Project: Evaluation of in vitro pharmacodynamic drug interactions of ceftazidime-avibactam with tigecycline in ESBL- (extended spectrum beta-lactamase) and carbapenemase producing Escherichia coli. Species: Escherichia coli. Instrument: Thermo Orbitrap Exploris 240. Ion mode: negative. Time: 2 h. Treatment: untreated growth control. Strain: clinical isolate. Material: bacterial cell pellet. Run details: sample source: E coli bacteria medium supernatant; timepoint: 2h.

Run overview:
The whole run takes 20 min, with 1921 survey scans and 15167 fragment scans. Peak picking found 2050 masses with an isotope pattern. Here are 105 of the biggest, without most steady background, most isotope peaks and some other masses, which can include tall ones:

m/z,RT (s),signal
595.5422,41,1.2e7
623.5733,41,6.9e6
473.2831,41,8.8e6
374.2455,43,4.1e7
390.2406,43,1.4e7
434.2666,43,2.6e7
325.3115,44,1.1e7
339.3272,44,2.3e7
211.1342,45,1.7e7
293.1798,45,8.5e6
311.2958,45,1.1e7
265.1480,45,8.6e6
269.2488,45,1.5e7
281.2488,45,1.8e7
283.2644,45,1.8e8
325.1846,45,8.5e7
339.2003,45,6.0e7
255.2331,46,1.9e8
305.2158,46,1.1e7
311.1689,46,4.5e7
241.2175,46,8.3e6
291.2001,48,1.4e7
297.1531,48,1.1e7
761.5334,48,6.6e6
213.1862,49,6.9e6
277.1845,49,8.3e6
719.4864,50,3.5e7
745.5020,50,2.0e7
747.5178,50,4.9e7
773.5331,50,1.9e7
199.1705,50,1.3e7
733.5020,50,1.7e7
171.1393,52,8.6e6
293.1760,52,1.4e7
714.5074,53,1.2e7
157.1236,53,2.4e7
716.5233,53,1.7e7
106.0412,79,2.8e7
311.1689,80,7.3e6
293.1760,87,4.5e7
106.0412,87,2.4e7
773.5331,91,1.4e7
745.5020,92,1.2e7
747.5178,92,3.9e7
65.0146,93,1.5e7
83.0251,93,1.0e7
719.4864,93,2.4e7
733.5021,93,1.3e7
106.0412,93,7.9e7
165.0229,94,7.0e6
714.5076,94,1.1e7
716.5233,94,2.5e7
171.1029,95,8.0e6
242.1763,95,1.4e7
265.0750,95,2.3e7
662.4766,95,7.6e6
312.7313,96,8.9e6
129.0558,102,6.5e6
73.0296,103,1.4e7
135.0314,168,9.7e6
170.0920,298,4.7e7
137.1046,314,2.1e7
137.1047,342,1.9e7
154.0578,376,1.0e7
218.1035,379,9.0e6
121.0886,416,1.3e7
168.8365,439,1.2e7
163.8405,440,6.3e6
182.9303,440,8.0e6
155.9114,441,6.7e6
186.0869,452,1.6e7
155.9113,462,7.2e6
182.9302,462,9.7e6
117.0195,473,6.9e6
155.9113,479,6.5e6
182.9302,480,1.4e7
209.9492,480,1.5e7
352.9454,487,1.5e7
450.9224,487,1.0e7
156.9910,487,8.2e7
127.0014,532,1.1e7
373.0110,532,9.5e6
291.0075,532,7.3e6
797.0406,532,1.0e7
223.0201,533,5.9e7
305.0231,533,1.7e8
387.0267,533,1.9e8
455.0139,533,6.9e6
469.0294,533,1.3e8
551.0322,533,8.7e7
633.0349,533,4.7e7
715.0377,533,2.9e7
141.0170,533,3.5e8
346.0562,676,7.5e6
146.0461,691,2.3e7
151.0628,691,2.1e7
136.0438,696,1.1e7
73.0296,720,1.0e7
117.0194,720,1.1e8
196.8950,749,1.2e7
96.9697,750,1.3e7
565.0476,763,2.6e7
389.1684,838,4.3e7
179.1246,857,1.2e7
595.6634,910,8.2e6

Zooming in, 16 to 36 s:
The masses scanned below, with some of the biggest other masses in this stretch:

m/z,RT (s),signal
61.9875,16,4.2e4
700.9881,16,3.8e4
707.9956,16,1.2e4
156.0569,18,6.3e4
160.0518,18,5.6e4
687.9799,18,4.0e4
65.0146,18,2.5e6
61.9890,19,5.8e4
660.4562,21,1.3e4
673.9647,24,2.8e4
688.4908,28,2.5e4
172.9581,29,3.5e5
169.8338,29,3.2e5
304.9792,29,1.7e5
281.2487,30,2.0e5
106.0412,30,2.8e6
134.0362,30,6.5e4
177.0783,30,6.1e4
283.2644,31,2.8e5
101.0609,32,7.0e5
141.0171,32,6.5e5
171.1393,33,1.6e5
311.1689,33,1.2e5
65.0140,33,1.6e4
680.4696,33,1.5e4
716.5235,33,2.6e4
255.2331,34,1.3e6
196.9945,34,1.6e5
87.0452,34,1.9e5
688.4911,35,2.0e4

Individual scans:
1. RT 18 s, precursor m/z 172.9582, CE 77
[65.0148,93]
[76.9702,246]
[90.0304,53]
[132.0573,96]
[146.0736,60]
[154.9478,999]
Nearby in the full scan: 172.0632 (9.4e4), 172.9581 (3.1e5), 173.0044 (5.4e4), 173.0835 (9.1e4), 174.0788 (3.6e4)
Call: The ion is C2H5O5S2-. A better scan would help confirm this.
Peak formulas, by exact mass: 76.9702 = CHO2S- | 154.9478 = C2H3O4S2-

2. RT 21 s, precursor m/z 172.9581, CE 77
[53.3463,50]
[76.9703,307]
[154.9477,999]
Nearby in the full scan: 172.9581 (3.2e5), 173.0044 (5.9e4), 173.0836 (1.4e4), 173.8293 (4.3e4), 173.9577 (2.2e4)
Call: Ion formula probably C2H5O5S2-. A better scan would help confirm this.
Peak formulas, by exact mass: 76.9703 = CHO2S- | 154.9477 = C2H3O4S2-

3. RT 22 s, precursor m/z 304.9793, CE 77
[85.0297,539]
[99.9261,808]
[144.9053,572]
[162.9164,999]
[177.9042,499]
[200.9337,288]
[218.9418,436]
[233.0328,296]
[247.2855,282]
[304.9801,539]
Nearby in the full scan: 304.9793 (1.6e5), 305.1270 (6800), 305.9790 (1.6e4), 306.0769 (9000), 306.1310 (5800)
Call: Likely inorganic or metal-containing ion.

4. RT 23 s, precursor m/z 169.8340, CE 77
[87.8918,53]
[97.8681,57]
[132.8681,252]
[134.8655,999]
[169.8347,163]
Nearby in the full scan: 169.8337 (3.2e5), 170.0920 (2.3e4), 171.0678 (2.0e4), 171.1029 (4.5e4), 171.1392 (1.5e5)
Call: Likely inorganic or metal-containing ion.

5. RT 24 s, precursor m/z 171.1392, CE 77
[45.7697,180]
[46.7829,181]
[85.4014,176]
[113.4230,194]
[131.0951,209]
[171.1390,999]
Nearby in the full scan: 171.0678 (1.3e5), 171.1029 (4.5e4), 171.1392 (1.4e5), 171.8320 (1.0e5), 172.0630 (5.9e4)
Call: The ion is C10H19O2-. A better scan would help confirm this. The spectrum may be mixed.

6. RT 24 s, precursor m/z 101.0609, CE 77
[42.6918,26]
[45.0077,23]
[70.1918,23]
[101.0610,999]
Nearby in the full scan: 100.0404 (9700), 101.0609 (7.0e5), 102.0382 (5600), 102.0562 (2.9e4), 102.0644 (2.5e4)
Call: The ion is C5H9O2-. A better scan would help confirm this.

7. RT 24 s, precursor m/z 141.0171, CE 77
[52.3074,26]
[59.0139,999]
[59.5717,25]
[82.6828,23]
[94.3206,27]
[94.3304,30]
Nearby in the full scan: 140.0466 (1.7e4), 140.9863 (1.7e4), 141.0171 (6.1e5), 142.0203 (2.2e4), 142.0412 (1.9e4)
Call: Probably not a sample metabolite as such: salt cluster ion, C4H6O4Na-. A better scan would help confirm this.

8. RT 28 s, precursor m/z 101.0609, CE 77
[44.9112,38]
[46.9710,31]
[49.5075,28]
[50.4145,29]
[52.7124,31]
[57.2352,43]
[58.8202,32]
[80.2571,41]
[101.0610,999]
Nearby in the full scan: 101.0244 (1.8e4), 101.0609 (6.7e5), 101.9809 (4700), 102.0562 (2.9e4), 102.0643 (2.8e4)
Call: The ion is C5H9O2-. A better scan would help confirm this.

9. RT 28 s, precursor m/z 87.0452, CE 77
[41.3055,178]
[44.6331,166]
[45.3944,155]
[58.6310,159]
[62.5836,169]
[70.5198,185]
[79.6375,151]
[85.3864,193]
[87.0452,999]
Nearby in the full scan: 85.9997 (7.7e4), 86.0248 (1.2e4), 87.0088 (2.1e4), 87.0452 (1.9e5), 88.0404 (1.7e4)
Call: Ion formula probably C4H7O2-. A better scan would help confirm this. Much of the strong signal is not assigned to this ion.

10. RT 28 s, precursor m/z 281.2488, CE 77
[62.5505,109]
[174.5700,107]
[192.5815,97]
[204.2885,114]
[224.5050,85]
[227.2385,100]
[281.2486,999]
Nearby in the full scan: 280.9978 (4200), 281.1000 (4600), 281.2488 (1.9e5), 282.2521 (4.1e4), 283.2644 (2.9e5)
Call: Ion formula probably C18H33O2-. A better scan would help confirm this.

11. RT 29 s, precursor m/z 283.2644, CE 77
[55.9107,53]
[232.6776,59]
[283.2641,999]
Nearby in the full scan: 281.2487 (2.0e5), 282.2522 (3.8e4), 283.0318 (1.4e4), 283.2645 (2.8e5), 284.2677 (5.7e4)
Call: Ion formula probably C18H35O2-. A better scan would help confirm this.

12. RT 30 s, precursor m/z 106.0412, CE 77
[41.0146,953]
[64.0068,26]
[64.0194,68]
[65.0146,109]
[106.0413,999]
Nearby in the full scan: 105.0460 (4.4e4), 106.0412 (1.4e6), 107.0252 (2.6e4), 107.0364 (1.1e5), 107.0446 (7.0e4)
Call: C5H4N3-; most likely C5H5N3 as [M-H]-. No structure assigned.
Peak formulas, by exact mass: 64.0194 = C4H2N- | 65.0146 = C3HN2- | 106.0413 = C5H4N3- precursor
Candidates for C5H5N3 [M-H]-, with the chance of each: 5-ethynyl-1H-imidazol-2-amine, C#Cc1cnc(N)[nH]1 0.11 | CC(CC#N)=NC#N (in silico) 0.04 | none of these 0.85

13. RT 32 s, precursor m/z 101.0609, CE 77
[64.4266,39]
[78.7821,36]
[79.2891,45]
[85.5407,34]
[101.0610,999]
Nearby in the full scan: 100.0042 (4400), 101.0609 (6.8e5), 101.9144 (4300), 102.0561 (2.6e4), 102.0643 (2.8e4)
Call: The ion is C5H9O2-. A better scan would help confirm this.

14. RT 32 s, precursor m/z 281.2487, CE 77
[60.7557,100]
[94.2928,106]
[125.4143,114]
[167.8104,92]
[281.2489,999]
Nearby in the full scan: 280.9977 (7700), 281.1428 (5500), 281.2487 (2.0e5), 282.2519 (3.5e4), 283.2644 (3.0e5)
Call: Ion formula probably C18H33O2-. A better scan would help confirm this.

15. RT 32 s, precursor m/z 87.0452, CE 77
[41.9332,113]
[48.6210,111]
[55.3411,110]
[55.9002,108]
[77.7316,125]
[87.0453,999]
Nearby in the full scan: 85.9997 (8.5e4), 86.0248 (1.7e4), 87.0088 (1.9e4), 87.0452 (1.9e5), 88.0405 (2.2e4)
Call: Ion formula probably C4H7O2-. A better scan would help confirm this.

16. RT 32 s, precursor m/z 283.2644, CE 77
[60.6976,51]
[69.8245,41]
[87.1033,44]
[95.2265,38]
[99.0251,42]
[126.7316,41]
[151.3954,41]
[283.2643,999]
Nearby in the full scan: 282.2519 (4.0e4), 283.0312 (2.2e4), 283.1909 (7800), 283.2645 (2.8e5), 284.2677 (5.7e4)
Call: The ion is C18H35O2-. A better scan would help confirm this.

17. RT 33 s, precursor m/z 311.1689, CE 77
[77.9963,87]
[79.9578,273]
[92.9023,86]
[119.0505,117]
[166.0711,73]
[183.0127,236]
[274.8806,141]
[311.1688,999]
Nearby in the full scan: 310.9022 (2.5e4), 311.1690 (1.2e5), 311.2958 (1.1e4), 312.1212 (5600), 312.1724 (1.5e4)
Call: C17H27O3S-; most likely C17H28O3S as [M-H]-. No structure assigned. Class: Benzene and substituted derivatives.
Peak formulas, by exact mass: 119.0505 = C8H7O- | 183.0127 = C8H7O3S- | 311.1688 = C17H27O3S- precursor
Candidates for C17H28O3S [M-H]-, with the chance of each: 4-undecan-3-ylbenzenesulfonic acid, CCCCCCCCC(CC)c1ccc(S(=O)(=O)O)cc1 0.14 | 4-undecan-2-ylbenzenesulfonic acid, CCCCCCCCCC(C)c1ccc(S(=O)(=O)O)cc1 0.08 | none of these 0.78

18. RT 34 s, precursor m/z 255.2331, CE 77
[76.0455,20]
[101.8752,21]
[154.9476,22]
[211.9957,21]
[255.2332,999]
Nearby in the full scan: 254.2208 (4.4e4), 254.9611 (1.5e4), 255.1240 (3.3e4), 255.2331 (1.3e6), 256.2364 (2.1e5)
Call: The ion is C16H31O2-.

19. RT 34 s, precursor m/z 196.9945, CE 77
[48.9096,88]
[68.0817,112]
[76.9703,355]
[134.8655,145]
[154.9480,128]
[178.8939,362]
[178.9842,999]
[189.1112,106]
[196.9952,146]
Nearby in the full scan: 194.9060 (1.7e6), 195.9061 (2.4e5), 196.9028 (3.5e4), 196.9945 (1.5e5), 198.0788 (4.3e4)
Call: Likely inorganic or metal-containing ion.

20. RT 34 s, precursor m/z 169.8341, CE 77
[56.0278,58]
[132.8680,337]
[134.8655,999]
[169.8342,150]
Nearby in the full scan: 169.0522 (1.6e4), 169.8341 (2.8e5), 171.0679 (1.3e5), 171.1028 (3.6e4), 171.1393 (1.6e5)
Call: Likely inorganic or metal-containing ion. A better scan would help confirm this.

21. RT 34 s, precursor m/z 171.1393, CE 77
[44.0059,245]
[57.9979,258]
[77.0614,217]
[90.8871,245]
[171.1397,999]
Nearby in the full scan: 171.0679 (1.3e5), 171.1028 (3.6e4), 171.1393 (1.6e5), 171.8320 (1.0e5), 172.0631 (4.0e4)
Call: The ion is C10H19O2-. The spectrum may be mixed.

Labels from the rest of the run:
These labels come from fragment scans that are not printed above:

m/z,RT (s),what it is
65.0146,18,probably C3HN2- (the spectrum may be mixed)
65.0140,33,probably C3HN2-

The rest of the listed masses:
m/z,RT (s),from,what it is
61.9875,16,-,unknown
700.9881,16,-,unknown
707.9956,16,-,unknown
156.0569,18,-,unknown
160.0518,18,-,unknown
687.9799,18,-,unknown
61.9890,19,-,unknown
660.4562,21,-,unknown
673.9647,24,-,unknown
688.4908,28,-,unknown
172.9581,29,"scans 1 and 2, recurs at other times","probably C2H5O5S2- (perhaps background, or a peak's tail)"
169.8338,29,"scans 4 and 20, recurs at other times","probably an inorganic or metal-containing ion (perhaps background, or a peak's tail)"
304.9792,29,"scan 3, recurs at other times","probably an inorganic or metal-containing ion (perhaps background, or a peak's tail)"
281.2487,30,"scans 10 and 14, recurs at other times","tentatively C18H33O2- (perhaps background, or a peak's tail)"
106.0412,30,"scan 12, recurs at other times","probably C5H5N3 [M-H]- (perhaps background, or a peak's tail)"
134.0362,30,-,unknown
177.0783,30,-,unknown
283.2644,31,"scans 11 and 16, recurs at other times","tentatively C18H35O2- (perhaps background, or a peak's tail)"
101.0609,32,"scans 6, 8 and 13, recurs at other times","probably C5H9O2- (perhaps background, or a peak's tail)"
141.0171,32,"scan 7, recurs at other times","probably a salt cluster ion (perhaps background, or a peak's tail)"
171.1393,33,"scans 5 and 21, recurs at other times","probably C10H19O2- (the spectrum may be mixed) (perhaps background, or a peak's tail)"
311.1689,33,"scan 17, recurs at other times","probably C17H28O3S [M-H]- (perhaps background, or a peak's tail)"
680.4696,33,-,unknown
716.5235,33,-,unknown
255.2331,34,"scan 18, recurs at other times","probably C16H31O2- (perhaps background, or a peak's tail)"
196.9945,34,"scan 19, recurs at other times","probably an inorganic or metal-containing ion (perhaps background, or a peak's tail)"
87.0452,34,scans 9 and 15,tentatively C4H7O2- (the spectrum may be mixed)
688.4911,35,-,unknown